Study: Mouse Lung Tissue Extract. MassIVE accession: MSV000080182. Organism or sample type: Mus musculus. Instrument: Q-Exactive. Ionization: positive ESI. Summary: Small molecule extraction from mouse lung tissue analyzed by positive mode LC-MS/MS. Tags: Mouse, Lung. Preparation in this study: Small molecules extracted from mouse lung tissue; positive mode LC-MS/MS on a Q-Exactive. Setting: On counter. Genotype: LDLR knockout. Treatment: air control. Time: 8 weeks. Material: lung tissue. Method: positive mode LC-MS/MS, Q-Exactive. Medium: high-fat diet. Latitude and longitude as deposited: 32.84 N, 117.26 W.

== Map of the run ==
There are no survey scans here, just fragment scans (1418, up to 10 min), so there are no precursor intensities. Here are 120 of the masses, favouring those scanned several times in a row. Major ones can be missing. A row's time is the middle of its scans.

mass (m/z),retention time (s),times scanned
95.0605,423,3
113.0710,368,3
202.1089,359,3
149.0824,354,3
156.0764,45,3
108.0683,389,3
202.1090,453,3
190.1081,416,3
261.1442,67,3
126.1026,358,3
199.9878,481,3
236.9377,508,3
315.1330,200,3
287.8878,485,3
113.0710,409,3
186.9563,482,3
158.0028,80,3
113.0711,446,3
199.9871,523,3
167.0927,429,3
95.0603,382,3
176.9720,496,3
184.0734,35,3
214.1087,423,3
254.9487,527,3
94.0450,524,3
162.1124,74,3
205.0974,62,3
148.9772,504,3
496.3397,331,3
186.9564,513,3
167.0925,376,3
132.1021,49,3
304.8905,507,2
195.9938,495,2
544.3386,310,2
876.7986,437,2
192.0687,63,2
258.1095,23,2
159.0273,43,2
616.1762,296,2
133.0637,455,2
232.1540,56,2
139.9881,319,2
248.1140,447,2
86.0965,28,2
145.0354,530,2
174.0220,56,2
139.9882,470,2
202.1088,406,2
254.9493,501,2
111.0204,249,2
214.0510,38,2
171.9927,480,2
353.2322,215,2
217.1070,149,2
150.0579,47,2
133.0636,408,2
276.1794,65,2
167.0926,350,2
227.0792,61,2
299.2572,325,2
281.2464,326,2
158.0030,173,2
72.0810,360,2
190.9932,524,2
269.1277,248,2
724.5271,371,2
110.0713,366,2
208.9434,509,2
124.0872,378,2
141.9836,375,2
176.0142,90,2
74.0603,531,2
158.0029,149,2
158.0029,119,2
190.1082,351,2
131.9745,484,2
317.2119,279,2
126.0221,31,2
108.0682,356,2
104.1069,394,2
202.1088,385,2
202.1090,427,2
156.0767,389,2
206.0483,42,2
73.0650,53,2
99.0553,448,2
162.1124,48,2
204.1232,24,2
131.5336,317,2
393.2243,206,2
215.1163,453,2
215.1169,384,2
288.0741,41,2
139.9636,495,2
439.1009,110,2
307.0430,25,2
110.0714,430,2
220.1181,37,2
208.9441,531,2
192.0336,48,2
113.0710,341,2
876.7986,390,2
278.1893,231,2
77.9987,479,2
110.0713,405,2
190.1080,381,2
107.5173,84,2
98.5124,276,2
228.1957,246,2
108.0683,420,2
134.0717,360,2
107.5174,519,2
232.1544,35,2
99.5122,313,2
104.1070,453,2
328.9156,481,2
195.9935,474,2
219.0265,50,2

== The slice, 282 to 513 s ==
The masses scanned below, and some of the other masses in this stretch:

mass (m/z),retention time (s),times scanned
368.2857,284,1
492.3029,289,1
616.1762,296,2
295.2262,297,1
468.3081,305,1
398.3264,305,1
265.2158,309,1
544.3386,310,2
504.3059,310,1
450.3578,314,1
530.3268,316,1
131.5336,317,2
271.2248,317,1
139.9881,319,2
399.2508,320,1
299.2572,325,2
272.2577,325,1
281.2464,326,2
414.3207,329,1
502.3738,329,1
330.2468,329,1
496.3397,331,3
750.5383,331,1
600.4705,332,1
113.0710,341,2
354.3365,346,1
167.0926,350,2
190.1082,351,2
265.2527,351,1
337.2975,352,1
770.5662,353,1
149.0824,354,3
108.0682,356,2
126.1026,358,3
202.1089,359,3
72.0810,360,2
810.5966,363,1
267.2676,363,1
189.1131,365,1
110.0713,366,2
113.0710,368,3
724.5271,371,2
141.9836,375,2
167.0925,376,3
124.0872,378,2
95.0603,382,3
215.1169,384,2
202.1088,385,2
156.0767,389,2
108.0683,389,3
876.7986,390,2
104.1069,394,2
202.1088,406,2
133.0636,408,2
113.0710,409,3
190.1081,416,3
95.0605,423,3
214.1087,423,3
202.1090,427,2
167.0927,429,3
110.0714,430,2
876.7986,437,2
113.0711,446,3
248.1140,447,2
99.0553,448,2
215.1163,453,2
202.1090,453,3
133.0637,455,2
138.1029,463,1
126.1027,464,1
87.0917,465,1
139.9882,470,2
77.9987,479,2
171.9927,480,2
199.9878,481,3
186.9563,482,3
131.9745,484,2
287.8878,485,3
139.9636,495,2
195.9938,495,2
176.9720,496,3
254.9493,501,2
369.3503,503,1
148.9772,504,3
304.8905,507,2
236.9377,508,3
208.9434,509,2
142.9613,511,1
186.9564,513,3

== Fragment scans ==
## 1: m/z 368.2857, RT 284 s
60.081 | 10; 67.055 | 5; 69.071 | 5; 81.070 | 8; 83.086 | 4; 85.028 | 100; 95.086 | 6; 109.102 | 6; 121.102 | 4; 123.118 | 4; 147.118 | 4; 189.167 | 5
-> Fragments with one fitting formula: 109.102 C8H13+, 95.086 C7H11+, 85.028 C4H5O2+, 81.070 C6H9+, 67.055 C5H7+, 60.081 C3H10N+. Possible markers: 85.028 (the acylcarnitine marker). Formula: undetermined. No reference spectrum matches.

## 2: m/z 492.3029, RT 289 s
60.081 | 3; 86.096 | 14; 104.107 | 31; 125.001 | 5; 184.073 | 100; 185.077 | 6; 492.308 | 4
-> Fragments with one fitting formula: 104.107 C5H14NO+, 86.096 C5H12N+. Possible markers: 104.107 (choline). Formula: undetermined. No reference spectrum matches.

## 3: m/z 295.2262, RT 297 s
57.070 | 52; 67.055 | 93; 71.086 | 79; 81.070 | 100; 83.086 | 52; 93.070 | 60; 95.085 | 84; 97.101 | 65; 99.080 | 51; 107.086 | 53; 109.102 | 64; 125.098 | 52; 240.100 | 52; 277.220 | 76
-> Fragments with one fitting formula: 109.102 C8H13+, 107.086 C8H11+, 97.101 C7H13+, 95.085 C7H11+, 93.070 C7H9+, 83.086 C6H11+, 81.070 C6H9+, 71.086 C5H11+, 67.055 C5H7+, 57.070 C4H9+. Formula: undetermined. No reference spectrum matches.

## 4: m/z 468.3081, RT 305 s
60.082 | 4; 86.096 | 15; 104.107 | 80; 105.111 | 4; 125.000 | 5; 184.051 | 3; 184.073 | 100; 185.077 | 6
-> lysophosphatidylcholine; LPC 14:0; C22H46NO7P; [M+H]+.
Annotated peaks: 184.073 = C5H15NO4P+; 125.000 = C2H6O4P+; 104.107 = C5H14NO+; 86.096 = C5H12N+; 60.082 = C3H10N+

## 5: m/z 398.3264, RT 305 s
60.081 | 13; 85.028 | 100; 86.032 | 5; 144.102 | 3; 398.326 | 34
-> Ion formula probably C23H44NO4+. Estimated probability 0.80.
Annotated peaks: 398.326 = precursor; 85.028 = C4H5O2+; 60.081 = C3H10N+

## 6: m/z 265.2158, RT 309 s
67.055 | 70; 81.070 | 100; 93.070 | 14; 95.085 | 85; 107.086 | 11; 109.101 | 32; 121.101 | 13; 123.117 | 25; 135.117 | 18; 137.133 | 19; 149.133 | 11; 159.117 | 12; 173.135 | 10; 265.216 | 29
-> Composition C17H29O2+; not identified further. Estimated probability 1.00.
Annotated peaks: 265.216 = precursor; 149.133 = C11H17+; 137.133 = C10H17+; 135.117 = C10H15+; 123.117 = C9H15+; 121.101 = C9H13+; 109.101 = C8H13+; 107.086 = C8H11+; 95.085 = C7H11+; 93.070 = C7H9+; 81.070 = C6H9+; 67.055 = C5H7+

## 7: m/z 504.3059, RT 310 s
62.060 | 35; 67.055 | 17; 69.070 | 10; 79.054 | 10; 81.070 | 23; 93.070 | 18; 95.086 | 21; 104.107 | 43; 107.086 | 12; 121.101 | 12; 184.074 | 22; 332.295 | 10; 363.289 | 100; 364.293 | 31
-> Composition C25H47NO7P+; not identified further. Estimated probability 1.00.
Annotated peaks: 363.289 = C23H39O3+; 332.295 = C22H38NO+; 184.074 = C5H15NO4P+; 121.101 = C9H13+; 107.086 = C8H11+; 104.107 = C5H14NO+; 95.086 = C7H11+; 93.070 = C7H9+; 81.070 = C6H9+; 79.054 = C6H7+; 69.070 = C5H9+; 67.055 = C5H7+; 62.060 = C2H8NO+

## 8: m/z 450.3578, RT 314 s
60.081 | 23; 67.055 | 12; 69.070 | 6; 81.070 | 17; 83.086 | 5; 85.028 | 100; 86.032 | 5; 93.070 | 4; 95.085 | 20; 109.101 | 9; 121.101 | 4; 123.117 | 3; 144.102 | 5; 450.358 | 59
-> Composition C27H48NO4+; not identified further. Estimated probability 1.00. Likely class: Fatty Acyls.
Annotated peaks: 450.358 = precursor; 144.102 = C7H14NO2+; 121.101 = C9H13+; 109.101 = C8H13+; 95.085 = C7H11+; 85.028 = C4H5O2+; 83.086 = C6H11+; 81.070 = C6H9+; 69.070 = C5H9+; 67.055 = C5H7+; 60.081 = C3H10N+

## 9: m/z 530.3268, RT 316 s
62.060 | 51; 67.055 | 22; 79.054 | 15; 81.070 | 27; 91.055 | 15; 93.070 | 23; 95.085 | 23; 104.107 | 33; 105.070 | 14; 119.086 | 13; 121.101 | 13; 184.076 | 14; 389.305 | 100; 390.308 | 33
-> Composition C27H49NO7P+; not identified further. Estimated probability 0.97.
Annotated peaks: 389.305 = C25H41O3+; 184.076 = C12H10NO+; 121.101 = C9H13+; 119.086 = C9H11+; 105.070 = C8H9+; 104.107 = C5H14NO+; 95.085 = C7H11+; 93.070 = C7H9+; 91.055 = C7H7+; 81.070 = C6H9+; 79.054 = C6H7+; 67.055 = C5H7+; 62.060 = C2H8NO+

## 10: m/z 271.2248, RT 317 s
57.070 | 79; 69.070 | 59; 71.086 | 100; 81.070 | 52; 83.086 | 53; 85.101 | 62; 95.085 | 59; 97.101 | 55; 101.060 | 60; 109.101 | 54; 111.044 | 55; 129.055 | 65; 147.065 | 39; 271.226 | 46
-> Composition C16H31O3+; not identified further. Estimated probability 0.98.
Annotated peaks: 271.226 = precursor; 129.055 = C6H9O3+; 111.044 = C6H7O2+; 109.101 = C8H13+; 101.060 = C5H9O2+; 97.101 = C7H13+; 95.085 = C7H11+; 85.101 = C6H13+; 83.086 = C6H11+; 81.070 = C6H9+; 71.086 = C5H11+; 69.070 = C5H9+; 57.070 = C4H9+

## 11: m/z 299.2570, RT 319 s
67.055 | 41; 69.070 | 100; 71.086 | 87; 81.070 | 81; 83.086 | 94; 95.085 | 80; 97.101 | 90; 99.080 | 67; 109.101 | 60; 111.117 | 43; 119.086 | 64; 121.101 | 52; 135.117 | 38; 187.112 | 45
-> Level 3: related to FA 18:3;O, with +H4 (+4.0313 Da). Formula C18H34O3, [M+H]+. The link is tentative.
Annotated peaks: 135.117 = C10H15+; 121.101 = C9H13+; 119.086 = C9H11+; 111.117 = C8H15+; 109.101 = C8H13+; 99.080 = C6H11O+; 97.101 = C7H13+; 95.085 = C7H11+; 83.086 = C6H11+; 81.070 = C6H9+; 71.086 = C5H11+; 69.070 = C5H9+; 67.055 = C5H7+

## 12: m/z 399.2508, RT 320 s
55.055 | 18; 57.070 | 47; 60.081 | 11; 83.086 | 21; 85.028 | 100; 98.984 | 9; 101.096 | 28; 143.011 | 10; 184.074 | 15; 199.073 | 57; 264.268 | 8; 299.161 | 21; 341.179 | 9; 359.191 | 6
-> C18H39O7P, seen as [M+H]+; assigned to Tri(butoxyethyl)phosphate, CCCCOCCOP(=O)(OCCOCCCC)OCCOCCCC. Estimated probability 0.92.
Annotated peaks: 299.161 = C12H28O6P+; 199.073 = C6H16O5P+; 143.011 = C2H8O5P+; 101.096 = C6H13O+; 98.984 = H4O4P+; 85.028 = C4H5O2+; 83.086 = C6H11+; 57.070 = C4H9+; 55.055 = C4H7+
Chance of each structure for C18H39O7P [M+H]+: Tri(butoxyethyl)phosphate, CCCCOCCOP(=O)(OCCOCCCC)OCCOCCCC, p=92%; other, p=8%

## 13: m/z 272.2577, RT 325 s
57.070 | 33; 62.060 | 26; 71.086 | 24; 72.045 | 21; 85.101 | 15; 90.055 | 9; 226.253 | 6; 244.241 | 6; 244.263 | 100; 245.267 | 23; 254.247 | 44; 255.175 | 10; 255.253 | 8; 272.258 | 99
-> Composition C16H34NO2+; not identified further. Estimated probability 1.00.
Annotated peaks: 272.258 = precursor; 254.247 = C16H32NO+; 244.263 = C15H34NO+; 226.253 = C15H32N+; 90.055 = C3H8NO2+; 85.101 = C6H13+; 72.045 = C3H6NO+; 71.086 = C5H11+; 62.060 = C2H8NO+; 57.070 = C4H9+

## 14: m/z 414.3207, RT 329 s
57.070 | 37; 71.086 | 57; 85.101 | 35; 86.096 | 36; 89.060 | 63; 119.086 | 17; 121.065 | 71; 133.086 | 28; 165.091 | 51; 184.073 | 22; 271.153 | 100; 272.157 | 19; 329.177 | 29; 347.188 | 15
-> Composition C23H44NO5+; not identified further. Estimated probability 1.00.
Annotated peaks: 271.153 = C14H23O5+; 165.091 = C10H13O2+; 121.065 = C8H9O+; 119.086 = C9H11+; 85.101 = C6H13+; 71.086 = C5H11+; 57.070 = C4H9+

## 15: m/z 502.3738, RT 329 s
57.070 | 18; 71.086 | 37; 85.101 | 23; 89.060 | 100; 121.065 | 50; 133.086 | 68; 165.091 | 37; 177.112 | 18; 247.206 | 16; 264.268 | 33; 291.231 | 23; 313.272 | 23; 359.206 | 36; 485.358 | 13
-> Composition C27H52NO7+; not identified further. Estimated probability 1.00. Likely class: Benzene and substituted derivatives.
Annotated peaks: 359.206 = C18H31O7+; 313.272 = C19H37O3+; 264.268 = C18H34N+; 247.206 = C17H27O+; 165.091 = C10H13O2+; 121.065 = C8H9O+; 85.101 = C6H13+; 71.086 = C5H11+; 57.070 = C4H9+

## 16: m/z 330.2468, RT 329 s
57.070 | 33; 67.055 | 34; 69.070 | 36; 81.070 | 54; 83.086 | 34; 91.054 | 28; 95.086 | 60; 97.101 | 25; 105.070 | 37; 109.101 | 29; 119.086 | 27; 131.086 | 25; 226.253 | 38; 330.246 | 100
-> Formula candidates: C18H36NO2S+ 0.68. If right, neutral C18H35NO2S, [M+H]+. Assuming C18H36NO2S+: assigned ions: 226.253 C15H32N+, 131.086 C10H11+, 119.086 C9H11+, 109.101 C8H13+, 105.070 C8H9+, 97.101 C7H13+, 95.086 C7H11+, 91.054 C7H7+, 83.086 C6H11+, 81.070 C6H9+, 69.070 C5H9+, 67.055 C5H7+, 57.070 C4H9+. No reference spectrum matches.

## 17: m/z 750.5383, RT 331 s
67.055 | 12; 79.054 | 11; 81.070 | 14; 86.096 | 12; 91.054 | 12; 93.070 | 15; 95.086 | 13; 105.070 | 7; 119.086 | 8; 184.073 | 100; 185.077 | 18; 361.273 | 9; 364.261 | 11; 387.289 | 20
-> Composition C43H77NO7P+; not identified further. Estimated probability 0.95.
Annotated peaks: 387.289 = C25H39O3+; 361.273 = C23H37O3+; 184.073 = C5H15NO4P+; 119.086 = C9H11+; 105.070 = C8H9+; 95.086 = C7H11+; 93.070 = C7H9+; 91.054 = C7H7+; 86.096 = C5H12N+; 81.070 = C6H9+; 79.054 = C6H7+; 67.055 = C5H7+

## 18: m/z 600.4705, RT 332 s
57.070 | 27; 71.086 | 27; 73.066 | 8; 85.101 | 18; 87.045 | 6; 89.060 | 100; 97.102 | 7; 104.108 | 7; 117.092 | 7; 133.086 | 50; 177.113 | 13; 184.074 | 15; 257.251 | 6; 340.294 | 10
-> Composition C30H66NO10+; not identified further. Estimated probability 1.00.
Annotated peaks: 177.113 = C8H17O4+; 133.086 = C6H13O3+; 117.092 = C6H13O2+; 97.102 = C7H13+; 89.060 = C4H9O2+; 87.045 = C4H7O2+; 85.101 = C6H13+; 73.066 = C4H9O+; 71.086 = C5H11+; 57.070 = C4H9+

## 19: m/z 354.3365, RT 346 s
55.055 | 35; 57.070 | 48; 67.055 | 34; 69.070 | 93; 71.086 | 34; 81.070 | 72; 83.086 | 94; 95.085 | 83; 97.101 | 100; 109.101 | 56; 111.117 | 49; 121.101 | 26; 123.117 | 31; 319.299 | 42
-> Composition C22H44NO2+; not identified further. Estimated probability 1.00.
Annotated peaks: 319.299 = C22H39O+; 123.117 = C9H15+; 121.101 = C9H13+; 111.117 = C8H15+; 109.101 = C8H13+; 97.101 = C7H13+; 95.085 = C7H11+; 83.086 = C6H11+; 81.070 = C6H9+; 71.086 = C5H11+; 69.070 = C5H9+; 67.055 = C5H7+; 57.070 = C4H9+; 55.055 = C4H7+

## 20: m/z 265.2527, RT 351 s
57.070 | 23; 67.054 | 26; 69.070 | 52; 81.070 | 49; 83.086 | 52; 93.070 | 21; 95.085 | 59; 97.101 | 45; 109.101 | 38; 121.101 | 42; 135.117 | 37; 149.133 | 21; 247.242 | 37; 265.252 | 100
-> Composition C18H33O+; not identified further. Estimated probability 1.00.
Annotated peaks: 265.252 = precursor; 247.242 = C18H31+; 149.133 = C11H17+; 135.117 = C10H15+; 121.101 = C9H13+; 109.101 = C8H13+; 97.101 = C7H13+; 95.085 = C7H11+; 93.070 = C7H9+; 83.086 = C6H11+; 81.070 = C6H9+; 69.070 = C5H9+; 67.054 = C5H7+; 57.070 = C4H9+

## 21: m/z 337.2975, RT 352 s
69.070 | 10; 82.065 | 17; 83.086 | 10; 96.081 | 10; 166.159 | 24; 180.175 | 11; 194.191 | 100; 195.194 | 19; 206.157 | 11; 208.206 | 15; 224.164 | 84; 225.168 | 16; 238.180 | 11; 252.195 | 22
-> Fragments with one fitting formula: 166.159 C11H20N+, 96.081 C6H10N+, 83.086 C6H11+, 82.065 C5H8N+, 69.070 C5H9+. Formula: undetermined. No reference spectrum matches.

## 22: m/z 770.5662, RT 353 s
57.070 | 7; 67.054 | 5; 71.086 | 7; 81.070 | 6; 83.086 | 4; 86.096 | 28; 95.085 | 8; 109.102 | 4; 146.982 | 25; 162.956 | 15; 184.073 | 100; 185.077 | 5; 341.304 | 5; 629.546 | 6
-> Ion formula probably C43H81NO8P+. A better scan would help confirm this. Estimated probability 0.60.
Annotated peaks: 341.304 = C21H41O3+; 184.073 = C5H15NO4P+; 109.102 = C8H13+; 95.085 = C7H11+; 86.096 = C5H12N+; 83.086 = C6H11+; 81.070 = C6H9+; 71.086 = C5H11+; 67.054 = C5H7+; 57.070 = C4H9+

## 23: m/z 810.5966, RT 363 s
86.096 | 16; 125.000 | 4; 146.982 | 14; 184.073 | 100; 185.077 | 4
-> Ion C46H85NO8P+, likely [M+H]+ of C46H84NO8P; structure open. Estimated probability 0.93. Likely class: Glycerophospholipids.
Annotated peaks: 184.073 = C5H15NO4P+; 125.000 = C2H6O4P+; 86.096 = C5H12N+

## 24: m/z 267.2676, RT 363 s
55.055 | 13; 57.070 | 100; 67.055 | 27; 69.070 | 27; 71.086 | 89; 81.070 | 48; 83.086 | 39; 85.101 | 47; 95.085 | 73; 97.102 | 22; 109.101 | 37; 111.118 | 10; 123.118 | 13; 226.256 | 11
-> Composition C18H35O+; not identified further. Estimated probability 1.00.
Annotated peaks: 111.118 = C8H15+; 109.101 = C8H13+; 97.102 = C7H13+; 95.085 = C7H11+; 85.101 = C6H13+; 83.086 = C6H11+; 81.070 = C6H9+; 71.086 = C5H11+; 69.070 = C5H9+; 67.055 = C5H7+; 57.070 = C4H9+; 55.055 = C4H7+

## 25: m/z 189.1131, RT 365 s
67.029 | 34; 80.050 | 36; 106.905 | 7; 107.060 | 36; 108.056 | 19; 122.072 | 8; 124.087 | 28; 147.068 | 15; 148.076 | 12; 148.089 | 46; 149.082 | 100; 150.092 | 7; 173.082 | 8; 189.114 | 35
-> Composition C10H13N4+; not identified further. This ion alone may not settle the call. Estimated probability 0.94.
Annotated peaks: 189.114 = precursor; 173.082 = C9H9N4+; 149.082 = C7H9N4+; 124.087 = C6H10N3+; 122.072 = C6H8N3+; 108.056 = C5H6N3+; 107.060 = C6H7N2+; 80.050 = C5H6N+; 67.029 = C3H3N2+

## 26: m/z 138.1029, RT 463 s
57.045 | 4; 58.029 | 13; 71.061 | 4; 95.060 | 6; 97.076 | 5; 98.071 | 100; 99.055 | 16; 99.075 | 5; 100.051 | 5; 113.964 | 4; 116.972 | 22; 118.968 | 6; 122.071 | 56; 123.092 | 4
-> Composition C7H12N3+; not identified further. Estimated probability 0.90.
Annotated peaks: 122.071 = C6H8N3+; 98.071 = C4H8N3+; 97.076 = C5H9N2+; 95.060 = C5H7N2+; 71.061 = C3H7N2+

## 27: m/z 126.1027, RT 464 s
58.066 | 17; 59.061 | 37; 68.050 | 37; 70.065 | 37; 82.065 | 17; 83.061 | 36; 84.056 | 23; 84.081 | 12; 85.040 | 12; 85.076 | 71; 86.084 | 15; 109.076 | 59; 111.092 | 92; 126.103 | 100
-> Composition C6H12N3+; not identified further. Estimated probability 1.00.
Annotated peaks: 126.103 = precursor; 109.076 = C6H9N2+; 85.076 = C4H9N2+; 84.081 = C5H10N+; 84.056 = C3H6N3+; 83.061 = C4H7N2+; 82.065 = C5H8N+; 70.065 = C4H8N+; 68.050 = C4H6N+; 59.061 = C2H7N2+; 58.066 = C3H8N+

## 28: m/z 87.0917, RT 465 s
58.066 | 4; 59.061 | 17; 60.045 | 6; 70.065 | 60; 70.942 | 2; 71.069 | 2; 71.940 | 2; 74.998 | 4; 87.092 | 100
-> Ion C4H11N2+, likely [M+H]+ of C4H10N2; structure open. Estimated probability 0.97.
Annotated peaks: 87.092 = precursor; 70.065 = C4H8N+; 59.061 = C2H7N2+; 58.066 = C3H8N+
Chance of each structure for C4H10N2 [M+H]+: Piperazine, C1CNCCN1, p=40%; pyrrolidin-3-amine, NC1CCNC1, p=4%; other, p=56%

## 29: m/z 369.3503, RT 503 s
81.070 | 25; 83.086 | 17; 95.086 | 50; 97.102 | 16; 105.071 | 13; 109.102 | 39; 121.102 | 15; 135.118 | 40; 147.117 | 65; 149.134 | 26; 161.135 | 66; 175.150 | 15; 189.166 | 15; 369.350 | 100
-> Composition C27H45+; not identified further. Estimated probability 1.00. Likely class: Steroids and steroid derivatives.
Annotated peaks: 369.350 = precursor; 149.134 = C11H17+; 147.117 = C11H15+; 121.102 = C9H13+; 109.102 = C8H13+; 105.071 = C8H9+; 97.102 = C7H13+; 95.086 = C7H11+; 83.086 = C6H11+; 81.070 = C6H9+
Chance of each structure: Cholestan-3-One, CC(C)CCCC(C)C1CCC2C3CCC4CC(=O)CCC4(C)C3CCC12C as [M+H-H2O]+, p=18%; 5-beta-cholestan-3-beta,6-beta-diol, CC(C)CCCC(C)C1CCC2C3CC(O)C4CC(O)CCC4(C)C3CCC12C as [M+H-2H2O]+, p=7%; 5beta-cholestane-3alpha,7alpha-diol, CC(C)CCCC(C)C1CCC2C3C(O)CC4CC(O)CCC4(C)C3CCC12C as [M+H-2H2O]+, p=6%; 5alpha-Hydroxycholesterol, CC(C)CCCC(C)C1CCC2C3CCC4(O)CC(O)CCC4(C)C3CCC12C as [M+H-2H2O]+, p=6%; CC(C)CCCC(C)C1CCC2C3CCC4CC(O)CC(O)C4(C)C3CCC12C as [M+H-2H2O]+, p=5%; other, p=58%

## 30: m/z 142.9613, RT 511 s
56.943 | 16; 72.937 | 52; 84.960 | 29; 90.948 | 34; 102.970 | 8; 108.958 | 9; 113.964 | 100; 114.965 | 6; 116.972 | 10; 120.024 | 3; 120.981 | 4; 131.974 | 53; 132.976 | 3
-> Reads as inorganic or metal-containing ion. Estimated probability 0.80.

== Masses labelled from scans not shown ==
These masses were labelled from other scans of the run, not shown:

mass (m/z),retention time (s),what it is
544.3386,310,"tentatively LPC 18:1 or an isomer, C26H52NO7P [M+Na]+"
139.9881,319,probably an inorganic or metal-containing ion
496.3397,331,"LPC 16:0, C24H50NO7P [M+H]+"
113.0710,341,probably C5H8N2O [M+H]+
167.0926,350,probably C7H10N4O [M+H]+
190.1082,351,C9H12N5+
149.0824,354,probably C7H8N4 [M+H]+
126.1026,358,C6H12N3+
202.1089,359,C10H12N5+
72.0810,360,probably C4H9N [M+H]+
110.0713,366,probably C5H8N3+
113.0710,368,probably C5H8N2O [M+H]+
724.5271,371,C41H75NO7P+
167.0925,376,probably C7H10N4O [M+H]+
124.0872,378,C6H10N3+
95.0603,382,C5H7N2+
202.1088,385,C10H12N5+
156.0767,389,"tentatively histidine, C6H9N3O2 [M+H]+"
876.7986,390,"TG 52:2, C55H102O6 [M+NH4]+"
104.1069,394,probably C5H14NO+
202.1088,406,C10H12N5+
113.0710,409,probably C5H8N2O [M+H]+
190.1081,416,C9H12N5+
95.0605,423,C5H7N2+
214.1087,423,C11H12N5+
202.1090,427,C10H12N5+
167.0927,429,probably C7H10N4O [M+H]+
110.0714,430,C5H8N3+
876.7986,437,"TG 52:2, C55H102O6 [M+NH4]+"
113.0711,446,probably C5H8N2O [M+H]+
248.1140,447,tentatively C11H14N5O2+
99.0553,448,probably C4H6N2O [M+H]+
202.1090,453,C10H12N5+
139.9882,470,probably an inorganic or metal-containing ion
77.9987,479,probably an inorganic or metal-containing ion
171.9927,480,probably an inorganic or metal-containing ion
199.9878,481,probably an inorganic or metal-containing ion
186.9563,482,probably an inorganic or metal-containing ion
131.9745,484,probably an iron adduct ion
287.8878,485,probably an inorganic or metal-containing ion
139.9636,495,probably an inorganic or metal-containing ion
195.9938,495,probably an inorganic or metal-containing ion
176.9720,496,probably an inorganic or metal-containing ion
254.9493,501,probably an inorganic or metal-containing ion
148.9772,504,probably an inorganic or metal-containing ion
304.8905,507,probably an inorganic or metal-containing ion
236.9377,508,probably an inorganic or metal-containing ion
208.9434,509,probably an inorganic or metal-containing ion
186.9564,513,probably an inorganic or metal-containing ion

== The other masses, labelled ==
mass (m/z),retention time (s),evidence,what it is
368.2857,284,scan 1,unknown
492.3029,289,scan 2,unknown
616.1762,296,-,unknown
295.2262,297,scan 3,unknown
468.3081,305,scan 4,"LPC 14:0, C22H46NO7P [M+H]+"
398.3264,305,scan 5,tentatively C23H44NO4+
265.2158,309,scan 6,C17H29O2+
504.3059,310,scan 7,C25H47NO7P+
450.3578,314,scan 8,C27H48NO4+
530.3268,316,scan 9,C27H49NO7P+
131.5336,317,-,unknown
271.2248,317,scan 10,C16H31O3+
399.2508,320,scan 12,"Tri(butoxyethyl)phosphate, C18H39O7P [M+H]+, usually a lab contaminant"
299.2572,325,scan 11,probably C18H34O3 [M+H]+
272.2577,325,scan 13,C16H34NO2+
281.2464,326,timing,probably [M+H-H2O]+ of the molecule that gives 299.2572 (C18H34O3)
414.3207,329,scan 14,C23H44NO5+
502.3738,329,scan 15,C27H52NO7+
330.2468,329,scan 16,unknown
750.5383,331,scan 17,C43H77NO7P+
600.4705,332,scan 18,C30H66NO10+
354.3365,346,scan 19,C22H44NO2+
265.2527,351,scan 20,C18H33O+
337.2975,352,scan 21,unknown
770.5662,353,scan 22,tentatively C43H81NO8P+
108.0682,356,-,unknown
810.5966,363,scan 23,probably C46H84NO8P [M+H]+
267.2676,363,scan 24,C18H35O+
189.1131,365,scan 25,probably C10H13N4+
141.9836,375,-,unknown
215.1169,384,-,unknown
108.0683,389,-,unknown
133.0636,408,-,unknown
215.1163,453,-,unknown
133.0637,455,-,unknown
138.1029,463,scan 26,C7H12N3+
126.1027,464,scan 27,C6H12N3+
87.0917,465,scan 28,probably C4H10N2 [M+H]+
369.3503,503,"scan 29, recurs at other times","C27H45+ (perhaps background, or a peak's tail)"
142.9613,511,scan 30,probably an inorganic or metal-containing ion

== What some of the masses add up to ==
- At 325 s, 2 masses probably come from one molecule, C18H34O3: 299.2572 [M+H]+ and 281.2464 [M+H-H2O]+.